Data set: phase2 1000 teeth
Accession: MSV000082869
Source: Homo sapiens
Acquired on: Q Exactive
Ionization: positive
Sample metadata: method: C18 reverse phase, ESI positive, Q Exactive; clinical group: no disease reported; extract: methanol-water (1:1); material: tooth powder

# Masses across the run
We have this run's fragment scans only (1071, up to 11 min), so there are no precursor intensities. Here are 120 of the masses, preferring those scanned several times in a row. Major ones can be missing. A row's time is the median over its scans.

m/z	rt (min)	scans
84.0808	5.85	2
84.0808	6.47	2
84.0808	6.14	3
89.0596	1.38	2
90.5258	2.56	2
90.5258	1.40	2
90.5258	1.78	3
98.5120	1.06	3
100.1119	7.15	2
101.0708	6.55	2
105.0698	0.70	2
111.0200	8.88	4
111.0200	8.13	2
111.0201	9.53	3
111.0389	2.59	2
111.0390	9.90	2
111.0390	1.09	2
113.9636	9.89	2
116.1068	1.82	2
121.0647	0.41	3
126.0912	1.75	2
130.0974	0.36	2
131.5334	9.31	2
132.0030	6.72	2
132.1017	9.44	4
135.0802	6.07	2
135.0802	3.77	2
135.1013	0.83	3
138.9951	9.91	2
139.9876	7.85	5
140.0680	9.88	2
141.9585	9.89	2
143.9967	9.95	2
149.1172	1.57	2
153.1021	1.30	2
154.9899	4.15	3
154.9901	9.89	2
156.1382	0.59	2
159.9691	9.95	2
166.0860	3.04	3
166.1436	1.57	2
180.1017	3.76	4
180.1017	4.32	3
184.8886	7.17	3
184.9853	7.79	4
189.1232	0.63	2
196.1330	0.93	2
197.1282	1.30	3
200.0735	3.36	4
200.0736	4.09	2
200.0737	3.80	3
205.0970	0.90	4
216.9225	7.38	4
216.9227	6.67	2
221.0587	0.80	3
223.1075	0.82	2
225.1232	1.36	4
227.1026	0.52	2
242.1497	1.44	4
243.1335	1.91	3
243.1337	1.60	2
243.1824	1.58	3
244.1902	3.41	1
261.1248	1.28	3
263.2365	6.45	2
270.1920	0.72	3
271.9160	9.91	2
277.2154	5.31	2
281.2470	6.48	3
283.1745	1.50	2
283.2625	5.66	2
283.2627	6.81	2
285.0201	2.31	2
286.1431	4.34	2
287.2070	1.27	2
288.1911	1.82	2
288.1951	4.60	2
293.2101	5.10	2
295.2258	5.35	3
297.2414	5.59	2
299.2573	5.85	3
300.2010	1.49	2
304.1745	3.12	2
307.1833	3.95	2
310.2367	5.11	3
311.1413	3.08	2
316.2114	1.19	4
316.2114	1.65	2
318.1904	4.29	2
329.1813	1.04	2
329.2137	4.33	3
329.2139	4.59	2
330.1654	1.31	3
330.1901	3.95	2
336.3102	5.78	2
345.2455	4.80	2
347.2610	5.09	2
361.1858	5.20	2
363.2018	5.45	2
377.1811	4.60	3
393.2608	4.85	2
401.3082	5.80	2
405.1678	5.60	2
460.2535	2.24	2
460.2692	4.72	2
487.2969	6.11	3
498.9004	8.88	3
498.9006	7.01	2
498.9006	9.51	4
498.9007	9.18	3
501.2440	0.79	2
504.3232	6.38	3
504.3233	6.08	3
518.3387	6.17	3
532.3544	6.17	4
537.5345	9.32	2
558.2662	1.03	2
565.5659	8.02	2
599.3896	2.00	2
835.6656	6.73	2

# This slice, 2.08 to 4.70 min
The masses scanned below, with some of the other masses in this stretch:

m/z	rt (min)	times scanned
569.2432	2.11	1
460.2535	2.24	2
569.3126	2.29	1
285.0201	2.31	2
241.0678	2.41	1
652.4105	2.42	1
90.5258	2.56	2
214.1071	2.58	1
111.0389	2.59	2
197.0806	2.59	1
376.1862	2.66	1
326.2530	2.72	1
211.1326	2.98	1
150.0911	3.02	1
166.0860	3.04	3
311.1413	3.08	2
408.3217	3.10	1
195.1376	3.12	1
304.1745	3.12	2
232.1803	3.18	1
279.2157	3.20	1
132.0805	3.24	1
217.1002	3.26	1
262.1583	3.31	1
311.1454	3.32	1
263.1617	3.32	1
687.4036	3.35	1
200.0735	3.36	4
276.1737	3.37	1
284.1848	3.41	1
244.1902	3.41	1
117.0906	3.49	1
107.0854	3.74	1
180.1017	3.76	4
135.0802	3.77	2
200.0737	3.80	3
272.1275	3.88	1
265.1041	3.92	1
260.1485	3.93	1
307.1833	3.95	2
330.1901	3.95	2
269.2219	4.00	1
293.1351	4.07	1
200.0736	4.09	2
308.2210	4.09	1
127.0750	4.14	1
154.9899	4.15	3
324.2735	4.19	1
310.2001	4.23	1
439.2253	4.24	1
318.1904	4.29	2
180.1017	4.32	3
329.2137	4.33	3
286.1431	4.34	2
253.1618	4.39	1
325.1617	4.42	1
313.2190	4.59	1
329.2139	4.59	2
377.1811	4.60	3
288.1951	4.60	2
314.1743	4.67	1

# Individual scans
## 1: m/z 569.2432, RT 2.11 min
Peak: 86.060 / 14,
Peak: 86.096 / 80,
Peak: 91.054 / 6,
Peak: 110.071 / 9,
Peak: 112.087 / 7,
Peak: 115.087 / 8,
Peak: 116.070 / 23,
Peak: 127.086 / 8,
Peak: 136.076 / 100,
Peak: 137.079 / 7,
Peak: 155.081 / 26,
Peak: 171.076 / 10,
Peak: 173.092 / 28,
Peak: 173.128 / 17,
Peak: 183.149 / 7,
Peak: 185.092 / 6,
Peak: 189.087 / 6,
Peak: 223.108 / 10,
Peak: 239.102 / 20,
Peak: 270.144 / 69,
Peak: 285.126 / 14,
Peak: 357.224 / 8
Fragments with one fitting formula: 173.128 C8H17N2O2+, 173.092 C7H13N2O3+, 171.076 C7H11N2O3+, 155.081 C7H11N2O2+, 136.076 C8H10NO+, 116.070 C5H10NO2+, 115.087 C5H11N2O+, 112.087 C5H10N3+, 110.071 C5H8N3+, 91.054 C7H7+, 86.096 C5H12N+, 86.060 C4H8NO+. No formula scored well. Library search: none.

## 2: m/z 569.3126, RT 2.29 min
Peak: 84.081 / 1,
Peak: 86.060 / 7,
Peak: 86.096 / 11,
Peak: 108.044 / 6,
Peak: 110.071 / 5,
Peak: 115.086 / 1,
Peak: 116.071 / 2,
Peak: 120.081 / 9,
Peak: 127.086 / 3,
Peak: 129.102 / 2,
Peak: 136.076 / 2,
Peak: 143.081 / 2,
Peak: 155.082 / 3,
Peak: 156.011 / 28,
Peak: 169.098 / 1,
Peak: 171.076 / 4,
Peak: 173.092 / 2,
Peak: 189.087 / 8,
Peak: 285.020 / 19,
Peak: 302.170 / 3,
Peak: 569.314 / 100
Fragments with one fitting formula: 173.092 C7H13N2O3+, 171.076 C7H11N2O3+, 155.082 C7H11N2O2+, 143.081 C6H11N2O2+, 136.076 C8H10NO+, 129.102 C6H13N2O+, 127.086 C6H11N2O+, 120.081 C8H10N+, 116.071 C5H10NO2+, 110.071 C5H8N3+, 108.044 C6H6NO+, 86.096 C5H12N+, 86.060 C4H8NO+. No formula scored well. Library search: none.

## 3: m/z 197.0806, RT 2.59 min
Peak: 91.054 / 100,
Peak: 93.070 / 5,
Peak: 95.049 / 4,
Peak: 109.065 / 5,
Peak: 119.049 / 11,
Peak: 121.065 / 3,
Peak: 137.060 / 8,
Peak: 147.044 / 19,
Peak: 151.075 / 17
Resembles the [M+H]+ spectrum of 4-Hydroxyphenyllactic acid (CC(O)(C(=O)O)c1ccc(O)cc1, m/z 183.0652); the precursor differs by +CH2. 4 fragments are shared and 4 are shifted. Formula C10H12O4, [M+H]+. The link is tentative.
Assigned peaks:
  91.054 C7H7+
  95.049 C6H7O+
  109.065 C7H9O+ (C3H4O3 lost)
  119.049 C8H7O+ (C2H6O3 lost)
  121.065 C8H9O+ (C2H4O3 lost)
  137.060 C8H9O2+ (C2H4O2 lost)
  147.044 C9H7O2+
  151.075 C9H11O2+ (CH2O2 lost)

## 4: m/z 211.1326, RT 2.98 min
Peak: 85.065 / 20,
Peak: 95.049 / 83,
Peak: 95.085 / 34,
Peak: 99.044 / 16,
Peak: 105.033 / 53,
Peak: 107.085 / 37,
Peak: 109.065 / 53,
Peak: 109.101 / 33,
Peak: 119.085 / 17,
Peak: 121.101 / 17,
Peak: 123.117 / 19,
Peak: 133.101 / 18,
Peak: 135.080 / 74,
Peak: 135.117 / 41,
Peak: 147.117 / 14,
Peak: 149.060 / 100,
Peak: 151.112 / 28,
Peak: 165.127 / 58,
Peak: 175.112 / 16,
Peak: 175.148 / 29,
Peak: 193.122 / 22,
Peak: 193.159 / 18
Level 4: C12H19O3+.
Assigned peaks:
  85.065 C5H9O+
  95.049 C6H7O+
  95.085 C7H11+
  99.044 C5H7O2+
  105.033 C7H5O+
  107.085 C8H11+
  109.065 C7H9O+
  109.101 C8H13+
  119.085 C9H11+ (C3H8O3 lost)
  121.101 C9H13+ (C3H6O3 lost)
  123.117 C9H15+ (C3H4O3 lost)
  133.101 C10H13+ (C2H6O3 lost)
  135.080 C9H11O+ (C3H8O2 lost)
  135.117 C10H15+ (C2H4O3 lost)
  147.117 C11H15+ (CH2O2 + H2O lost)
  149.060 C9H9O2+
  151.112 C10H15O+ (C2H4O2 lost)
  165.127 C11H17O+ (CH2O2 lost)
  175.112 C12H15O+ (2 H2O lost)
  193.122 C12H17O2+ (H2O lost)

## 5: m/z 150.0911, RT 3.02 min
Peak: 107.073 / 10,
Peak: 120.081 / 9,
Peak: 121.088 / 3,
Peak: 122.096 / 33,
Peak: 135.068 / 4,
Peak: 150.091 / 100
Level 2: 4-(Dimethylamino)benzaldehyde | C9H11NO | [M+H]+ | CN(C)c1ccc(C=O)cc1 Could also be N-(2,4-Dimethylphenyl)formamide (Cc1ccc(NC=O)c(C)c1). Class: Benzenoids > Benzene and substituted derivatives.
Assigned peaks:
  107.073 C7H9N+•
  120.081 C8H10N+ (CH2O lost)
  122.096 C8H12N+ (CO lost)
  135.068 C8H9NO+•
  150.091 precursor

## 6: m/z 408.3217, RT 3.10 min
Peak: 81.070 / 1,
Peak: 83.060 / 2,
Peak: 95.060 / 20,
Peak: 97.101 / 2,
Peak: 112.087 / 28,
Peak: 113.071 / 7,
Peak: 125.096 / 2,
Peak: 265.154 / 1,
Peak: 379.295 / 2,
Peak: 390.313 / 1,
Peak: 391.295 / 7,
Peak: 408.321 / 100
C23H42N3O3+; most likely C23H41N3O3 as [M+H]+. No structure assigned. Estimated probability 0.82.
Candidates for C23H41N3O3 [M+H]+, with the chance of each:
  11% O=C(O)CCCCCCCCCCCCCCCCC(=O)NCCc1cnc[nH]1 (in silico)
  9% CCCCCCCCCCCCCCCCC(=O)NC(Cc1ncc[nH]1)C(=O)O
  3% 2-(heptadecanoylamino)-3-(1H-imidazol-5-yl)propanoic acid, CCCCCCCCCCCCCCCCC(=O)NC(Cc1cnc[nH]1)C(=O)O (in silico)
  77% none of these
Assigned peaks:
  83.060 C4H7N2+
  95.060 C5H7N2+
  97.101 C7H13+
  112.087 C5H10N3+
  113.071 C5H9N2O+
  125.096 C8H13O+
  379.295 C22H39N2O3+ (CH3N lost)
  391.295 C23H39N2O3+ (NH3 lost)
  408.321 precursor

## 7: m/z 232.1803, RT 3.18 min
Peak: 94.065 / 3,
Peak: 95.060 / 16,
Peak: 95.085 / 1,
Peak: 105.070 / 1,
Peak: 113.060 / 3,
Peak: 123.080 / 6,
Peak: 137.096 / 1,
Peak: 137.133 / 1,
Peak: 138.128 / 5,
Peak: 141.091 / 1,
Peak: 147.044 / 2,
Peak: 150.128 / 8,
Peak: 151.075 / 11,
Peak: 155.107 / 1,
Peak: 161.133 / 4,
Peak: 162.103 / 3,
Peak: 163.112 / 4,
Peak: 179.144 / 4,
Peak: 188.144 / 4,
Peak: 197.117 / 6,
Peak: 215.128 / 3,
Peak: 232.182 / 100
Best ion formula, uncertain: C14H22N3+. Estimated probability 0.59.
Assigned peaks:
  94.065 C6H8N+
  95.060 C5H7N2+
  95.085 C7H11+
  105.070 C8H9+
  137.133 C10H17+ (C4H5N3 lost)
  138.128 C9H16N+ (C5H6N2 lost)
  150.128 C10H16N+ (C4H6N2 lost)
  161.133 C12H17+ (C2H5N3 lost)
  162.103 C9H12N3+ (C5H10 lost)
  188.144 C13H18N+ (CH4N2 lost)
  232.182 precursor

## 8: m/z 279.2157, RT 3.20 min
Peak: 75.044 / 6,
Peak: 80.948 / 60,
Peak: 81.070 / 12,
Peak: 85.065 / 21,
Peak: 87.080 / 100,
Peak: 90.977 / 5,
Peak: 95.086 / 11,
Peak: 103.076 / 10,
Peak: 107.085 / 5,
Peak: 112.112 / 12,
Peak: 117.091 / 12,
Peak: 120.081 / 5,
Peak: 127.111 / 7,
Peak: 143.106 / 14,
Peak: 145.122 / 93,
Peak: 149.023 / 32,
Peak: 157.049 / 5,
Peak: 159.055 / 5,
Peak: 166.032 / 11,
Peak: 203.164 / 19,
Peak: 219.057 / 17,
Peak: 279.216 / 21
C14H31O5+; most likely C14H30O5 as [M+H]+. No structure assigned. Estimated probability 0.94. Likely class: Organooxygen compounds.
Candidates for C14H30O5 [M+H]+, with the chance of each:
  24% CCOCC(C)OCC(C)OCC(C)OCC(C)O
  3% 2-[2-[2-(2-ethoxypropoxy)propoxy]propoxy]propan-1-ol, CCOC(C)COC(C)COC(C)COC(C)CO
  73% none of these
Assigned peaks:
  75.044 C3H7O2+
  81.070 C6H9+
  85.065 C5H9O+
  87.080 C5H11O+
  95.086 C7H11+
  103.076 C5H11O2+
  107.085 C8H11+
  117.091 C6H13O2+
  127.111 C8H15O+
  143.106 C8H15O2+
  145.122 C8H17O2+
  203.164 C11H23O3+ (C3H8O2 lost)
  279.216 precursor

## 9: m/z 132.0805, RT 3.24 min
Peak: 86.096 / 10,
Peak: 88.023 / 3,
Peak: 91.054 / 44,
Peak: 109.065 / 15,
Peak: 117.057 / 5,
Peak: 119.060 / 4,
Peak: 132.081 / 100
Ion formula C9H10N+; adduct and structure open. Estimated probability 0.99. Likely class: Benzene and substituted derivatives.
Assigned peaks:
  91.054 C7H7+ (C2H3N lost)
  117.057 C8H7N+•
  132.081 precursor

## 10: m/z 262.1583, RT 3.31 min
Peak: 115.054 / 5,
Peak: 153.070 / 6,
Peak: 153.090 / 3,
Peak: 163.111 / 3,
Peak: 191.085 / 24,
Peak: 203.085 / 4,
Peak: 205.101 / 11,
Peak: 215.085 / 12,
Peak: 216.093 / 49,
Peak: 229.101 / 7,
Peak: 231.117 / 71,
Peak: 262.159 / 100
Ion formula C19H20N+; adduct and structure open. Estimated probability 1.00. Likely class: Dibenzocycloheptenes.
Assigned peaks:
  115.054 C9H7+
  153.070 C12H9+
  191.085 C15H11+ (C4H9N lost)
  203.085 C16H11+ (C3H9N lost)
  205.101 C16H13+ (C3H7N lost)
  216.093 C17H12+•
  231.117 C18H15+ (CH5N lost)
  262.159 precursor

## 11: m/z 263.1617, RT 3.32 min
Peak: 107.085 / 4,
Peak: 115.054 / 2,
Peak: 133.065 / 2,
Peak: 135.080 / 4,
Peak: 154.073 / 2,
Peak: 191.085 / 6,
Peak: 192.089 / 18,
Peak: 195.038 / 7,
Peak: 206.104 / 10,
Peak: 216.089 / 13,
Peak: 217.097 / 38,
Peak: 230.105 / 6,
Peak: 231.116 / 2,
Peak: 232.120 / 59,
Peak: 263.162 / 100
Ion formula C14H24NaO3+; adduct and structure open. Another ion of the same compound would help confirm this. Much of the strong signal is not assigned to this ion.

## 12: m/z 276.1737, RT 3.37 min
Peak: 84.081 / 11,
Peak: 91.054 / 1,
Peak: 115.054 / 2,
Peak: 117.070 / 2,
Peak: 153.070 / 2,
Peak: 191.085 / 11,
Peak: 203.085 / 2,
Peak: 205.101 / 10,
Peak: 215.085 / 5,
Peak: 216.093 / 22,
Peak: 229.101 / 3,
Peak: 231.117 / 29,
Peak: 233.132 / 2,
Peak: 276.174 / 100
Level 2: cyclobenzaprine | C20H21N | [M+H]+ | CN(C)CCC=C1c2ccccc2C=Cc2ccccc21. (Benzenoids / Dibenzocycloheptenes).
Assigned peaks:
  84.081 C5H10N+
  91.054 C7H7+ benzyl/tropylium
  115.054 C9H7+
  117.070 C9H9+
  153.070 C12H9+
  191.085 C15H11+ (C5H11N lost)
  203.085 C16H11+ from *C=C1c2ccccc2C=Cc2ccccc21
  205.101 C16H13+ from *C=C1c2ccccc2C=Cc2ccccc21
  216.093 C17H12+•
  231.117 C18H15+ (C2H7N lost)
  233.132 C18H17+ (C2H5N lost)
  276.174 precursor

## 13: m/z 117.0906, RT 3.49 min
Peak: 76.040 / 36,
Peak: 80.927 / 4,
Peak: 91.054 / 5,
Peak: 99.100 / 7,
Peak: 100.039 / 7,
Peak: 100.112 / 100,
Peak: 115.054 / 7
No formula scored well. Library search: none.

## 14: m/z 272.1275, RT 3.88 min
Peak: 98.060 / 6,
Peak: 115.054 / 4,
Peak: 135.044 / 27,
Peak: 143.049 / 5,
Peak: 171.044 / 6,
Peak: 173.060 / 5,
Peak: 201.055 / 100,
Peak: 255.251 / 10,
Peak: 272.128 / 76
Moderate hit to Piperyline, O=C(C=CC=Cc1ccc2c(c1)OCO2)N1CCCC1; C16H17NO3 as [M+H]+. The formula is firmer than the structure.
Assigned peaks:
  98.060 C5H8NO+
  115.054 C9H7+
  135.044 C8H7O2+
  143.049 C10H7O+
  171.044 C11H7O2+
  173.060 C11H9O2+ (C5H9NO lost)
  201.055 C12H9O3+ (C4H9N lost)
  272.128 precursor

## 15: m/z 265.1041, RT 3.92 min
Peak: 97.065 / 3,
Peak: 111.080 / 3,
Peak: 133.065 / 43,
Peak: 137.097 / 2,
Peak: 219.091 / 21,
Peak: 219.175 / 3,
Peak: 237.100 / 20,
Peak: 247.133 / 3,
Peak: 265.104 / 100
Ion formula C12H18NaO5+; adduct and structure open. Another ion of the same compound would help confirm this. Estimated probability 0.92.
Assigned peaks:
  97.065 C6H9O+
  111.080 C7H11O+
  133.065 C9H9O+
  137.097 C9H13O+
  265.104 precursor

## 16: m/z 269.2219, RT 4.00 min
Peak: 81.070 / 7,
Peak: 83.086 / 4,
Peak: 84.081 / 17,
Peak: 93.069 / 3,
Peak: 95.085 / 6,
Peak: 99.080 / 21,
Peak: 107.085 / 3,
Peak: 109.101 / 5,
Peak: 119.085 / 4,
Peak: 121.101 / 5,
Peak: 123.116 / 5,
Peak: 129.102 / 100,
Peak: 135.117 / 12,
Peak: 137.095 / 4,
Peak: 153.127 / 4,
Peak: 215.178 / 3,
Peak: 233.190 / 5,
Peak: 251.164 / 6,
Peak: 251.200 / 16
Ion formula C15H29N2O2+; adduct and structure open. Estimated probability 0.91.
Candidates, with the chance of each:
  14% Lys-C9:0, CCCCCCCCC(=O)NC(CCCCN)C(=O)O as [M+H-H2O]+ (in silico)
  3% N-(2-oxoazepan-3-yl)nonanamide, CCCCCCCCC(=O)NC1CCCCNC1=O as [M+H]+
  83% none of these
Assigned peaks:
  81.070 C6H9+
  83.086 C6H11+
  84.081 C5H10N+
  95.085 C7H11+
  99.080 C6H11O+
  109.101 C8H13+
  119.085 C9H11+
  121.101 C9H13+
  123.116 C9H15+
  129.102 C6H13N2O+
  135.117 C10H15+

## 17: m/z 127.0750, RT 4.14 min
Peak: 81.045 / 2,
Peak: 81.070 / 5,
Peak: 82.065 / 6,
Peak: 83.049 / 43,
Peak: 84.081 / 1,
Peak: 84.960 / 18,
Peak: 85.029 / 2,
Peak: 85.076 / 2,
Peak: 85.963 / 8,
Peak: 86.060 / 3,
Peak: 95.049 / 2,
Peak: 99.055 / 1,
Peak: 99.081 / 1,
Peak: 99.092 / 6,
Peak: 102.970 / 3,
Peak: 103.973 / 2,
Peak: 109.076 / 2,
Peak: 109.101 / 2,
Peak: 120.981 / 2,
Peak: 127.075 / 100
Ion formula C7H11O2+; adduct and structure open. Estimated probability 0.97.
Candidates for C7H10O2 [M+H]+, with the chance of each:
  6% ethenyl 3-methylbut-2-enoate, C=COC(=O)C=C(C)C
  5% 6-heptynoic acid, C#CCCCCC(=O)O
  89% none of these
Assigned peaks:
  81.070 C6H9+ (CH2O2 lost)
  83.049 C5H7O+ (C2H4O lost)
  85.029 C4H5O2+ (C3H6 lost)
  95.049 C6H7O+ (CH4O lost)
  127.075 precursor

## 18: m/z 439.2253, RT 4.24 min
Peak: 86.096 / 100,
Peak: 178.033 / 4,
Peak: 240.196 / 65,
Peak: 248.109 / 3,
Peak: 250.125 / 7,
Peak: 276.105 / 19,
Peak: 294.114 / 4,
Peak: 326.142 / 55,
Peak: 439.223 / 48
Ranked ion formulas (unconfirmed): C22H35N2O5S+, score 0.74. The first would be C22H34N2O5S as [M+H]+. Under C22H35N2O5S+: fragment formulas: 326.142 C16H24NO4S+, 276.105 C15H18NO2S+, 250.125 C14H20NOS+, 240.196 C14H26NO2+, 86.096 C5H12N+. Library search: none.

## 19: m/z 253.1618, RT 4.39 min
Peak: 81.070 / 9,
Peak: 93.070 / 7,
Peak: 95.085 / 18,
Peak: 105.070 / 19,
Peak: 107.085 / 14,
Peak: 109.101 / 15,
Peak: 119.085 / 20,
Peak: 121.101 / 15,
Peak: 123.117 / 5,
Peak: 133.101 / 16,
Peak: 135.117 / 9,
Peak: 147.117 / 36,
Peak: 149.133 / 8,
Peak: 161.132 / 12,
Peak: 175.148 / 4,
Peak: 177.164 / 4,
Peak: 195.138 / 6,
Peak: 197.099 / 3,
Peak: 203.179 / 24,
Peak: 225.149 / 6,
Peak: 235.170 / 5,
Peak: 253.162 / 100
Best ion formula, uncertain: C15H25OS+. Estimated probability 0.58.
Assigned peaks:
  81.070 C6H9+
  93.070 C7H9+
  95.085 C7H11+
  105.070 C8H9+
  107.085 C8H11+
  109.101 C8H13+
  119.085 C9H11+
  121.101 C9H13+
  123.117 C9H15+
  133.101 C10H13+
  135.117 C10H15+
  147.117 C11H15+
  149.133 C11H17+
  161.132 C12H17+ (C3H8OS lost)
  175.148 C13H19+ (C2H6OS lost)
  177.164 C13H21+ (C2H4OS lost)
  197.099 C11H17OS+ (C4H8 lost)
  203.179 C15H23+ (H2OS lost)
  253.162 precursor

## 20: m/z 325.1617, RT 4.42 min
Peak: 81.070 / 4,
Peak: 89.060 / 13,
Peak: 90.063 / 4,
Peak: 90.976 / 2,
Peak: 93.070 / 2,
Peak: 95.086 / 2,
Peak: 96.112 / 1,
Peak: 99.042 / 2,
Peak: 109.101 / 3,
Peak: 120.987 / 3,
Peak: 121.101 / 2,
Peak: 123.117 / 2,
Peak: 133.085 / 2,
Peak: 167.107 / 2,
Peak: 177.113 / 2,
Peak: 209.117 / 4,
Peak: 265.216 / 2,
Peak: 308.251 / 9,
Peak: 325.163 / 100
Best ion formula, uncertain: C15H26NaO6+. Estimated probability 0.59.
Assigned peaks:
  81.070 C6H9+
  89.060 C4H9O2+
  93.070 C7H9+
  95.086 C7H11+
  99.042 C3H8NaO2+
  109.101 C8H13+
  121.101 C9H13+
  123.117 C9H15+
  133.085 C6H13O3+
  167.107 C10H15O2+
  177.113 C8H17O4+
  209.117 C12H17O3+
  325.163 precursor

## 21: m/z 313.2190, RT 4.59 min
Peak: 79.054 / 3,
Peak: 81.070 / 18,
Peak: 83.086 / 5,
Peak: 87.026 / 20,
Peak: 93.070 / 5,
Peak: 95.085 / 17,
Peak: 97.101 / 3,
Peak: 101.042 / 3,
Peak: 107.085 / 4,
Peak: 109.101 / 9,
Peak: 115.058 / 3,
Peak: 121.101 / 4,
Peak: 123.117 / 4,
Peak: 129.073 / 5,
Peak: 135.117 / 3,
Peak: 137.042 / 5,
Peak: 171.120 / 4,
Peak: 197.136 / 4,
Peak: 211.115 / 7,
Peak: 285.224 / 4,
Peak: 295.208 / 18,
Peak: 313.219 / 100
Precursor ion composition C18H33O2S+; no structure assigned.
Assigned peaks:
  79.054 C6H7+
  81.070 C6H9+
  83.086 C6H11+
  87.026 C4H7S+
  93.070 C7H9+
  95.085 C7H11+
  97.101 C7H13+
  101.042 C5H9S+
  107.085 C8H11+
  109.101 C8H13+
  115.058 C6H11S+
  121.101 C9H13+
  123.117 C9H15+
  129.073 C7H13S+
  135.117 C10H15+
  137.042 C8H9S+
  171.120 C10H19S+
  197.136 C12H21S+
  211.115 C12H19OS+
  285.224 C17H33OS+ (CO lost)
  295.208 C18H31OS+ (H2O lost)
  313.219 precursor

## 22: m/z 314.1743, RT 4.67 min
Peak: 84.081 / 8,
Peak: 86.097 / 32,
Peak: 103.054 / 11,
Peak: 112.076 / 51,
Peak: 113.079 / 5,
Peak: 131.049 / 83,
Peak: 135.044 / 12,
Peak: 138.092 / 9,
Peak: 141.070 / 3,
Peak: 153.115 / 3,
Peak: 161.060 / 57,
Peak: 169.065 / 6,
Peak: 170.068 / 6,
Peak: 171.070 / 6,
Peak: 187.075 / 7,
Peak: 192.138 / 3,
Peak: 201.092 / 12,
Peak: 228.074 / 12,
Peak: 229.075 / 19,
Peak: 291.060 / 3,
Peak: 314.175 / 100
Ion formula C19H24NO3+; adduct and structure open. Estimated probability 1.00. Likely class: Benzodioxoles.
Assigned peaks:
  84.081 C5H10N+
  86.097 C5H12N+
  103.054 C8H7+
  112.076 C6H10NO+
  131.049 C9H7O+
  135.044 C8H7O2+
  138.092 C8H12NO+
  161.060 C10H9O2+
  169.065 C12H9O+
  187.075 C12H11O2+
  192.138 C12H18NO+
  314.175 precursor

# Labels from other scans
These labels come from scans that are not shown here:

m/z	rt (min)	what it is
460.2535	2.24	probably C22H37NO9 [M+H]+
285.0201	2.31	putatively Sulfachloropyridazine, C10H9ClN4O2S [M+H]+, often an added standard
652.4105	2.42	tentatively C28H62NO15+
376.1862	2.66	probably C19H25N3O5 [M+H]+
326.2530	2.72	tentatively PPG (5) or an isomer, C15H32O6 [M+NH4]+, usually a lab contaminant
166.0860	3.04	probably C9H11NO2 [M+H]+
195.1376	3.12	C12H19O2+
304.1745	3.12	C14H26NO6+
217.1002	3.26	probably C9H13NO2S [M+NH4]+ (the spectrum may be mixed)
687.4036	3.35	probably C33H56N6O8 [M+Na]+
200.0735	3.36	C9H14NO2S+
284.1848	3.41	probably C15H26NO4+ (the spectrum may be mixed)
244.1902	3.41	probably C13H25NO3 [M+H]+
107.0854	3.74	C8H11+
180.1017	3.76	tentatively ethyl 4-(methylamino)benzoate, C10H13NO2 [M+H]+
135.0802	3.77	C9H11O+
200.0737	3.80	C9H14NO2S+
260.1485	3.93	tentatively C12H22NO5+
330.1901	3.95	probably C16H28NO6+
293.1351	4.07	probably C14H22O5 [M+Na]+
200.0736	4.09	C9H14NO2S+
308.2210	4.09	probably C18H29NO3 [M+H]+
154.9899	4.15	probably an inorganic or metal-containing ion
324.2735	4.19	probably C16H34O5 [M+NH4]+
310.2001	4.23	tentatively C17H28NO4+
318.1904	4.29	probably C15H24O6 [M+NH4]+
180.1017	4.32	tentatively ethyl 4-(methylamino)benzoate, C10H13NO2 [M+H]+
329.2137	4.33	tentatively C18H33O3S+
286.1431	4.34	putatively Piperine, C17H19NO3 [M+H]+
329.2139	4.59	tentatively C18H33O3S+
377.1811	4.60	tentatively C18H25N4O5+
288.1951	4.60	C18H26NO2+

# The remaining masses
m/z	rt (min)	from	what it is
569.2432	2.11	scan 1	no label
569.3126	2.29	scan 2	no label
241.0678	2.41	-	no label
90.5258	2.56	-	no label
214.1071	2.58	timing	probably [M+NH4]+ of the molecule that gives 197.0806 (C10H12O4)
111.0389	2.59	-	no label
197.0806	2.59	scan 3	probably C10H12O4 [M+H]+
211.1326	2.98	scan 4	C12H19O3+
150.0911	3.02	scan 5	putatively 4-(Dimethylamino)benzaldehyde or an isomer, C9H11NO [M+H]+, usually a lab contaminant
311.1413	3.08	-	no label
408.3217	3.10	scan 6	probably C23H41N3O3 [M+H]+
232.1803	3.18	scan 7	tentatively C14H22N3+
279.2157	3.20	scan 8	probably C14H30O5 [M+H]+
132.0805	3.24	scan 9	C9H10N+
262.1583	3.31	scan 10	C19H20N+
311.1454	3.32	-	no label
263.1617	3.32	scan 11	probably C14H24NaO3+ (the spectrum may be mixed)
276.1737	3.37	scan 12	putatively cyclobenzaprine, C20H21N [M+H]+
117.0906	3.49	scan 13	no label
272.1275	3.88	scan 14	tentatively Piperyline or an isomer, C16H17NO3 [M+H]+
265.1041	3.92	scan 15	probably C12H18NaO5+
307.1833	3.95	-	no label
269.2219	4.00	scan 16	C15H29N2O2+
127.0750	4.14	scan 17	C7H11O2+
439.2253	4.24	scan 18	no label
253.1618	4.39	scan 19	tentatively C15H25OS+
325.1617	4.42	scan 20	tentatively C15H26NaO6+
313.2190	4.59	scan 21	C18H33O2S+
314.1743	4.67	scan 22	C19H24NO3+

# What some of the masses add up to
- At 2.59 min, 2 masses probably come from one molecule, C10H12O4: 197.0806 [M+H]+ and 214.1071 [M+NH4]+.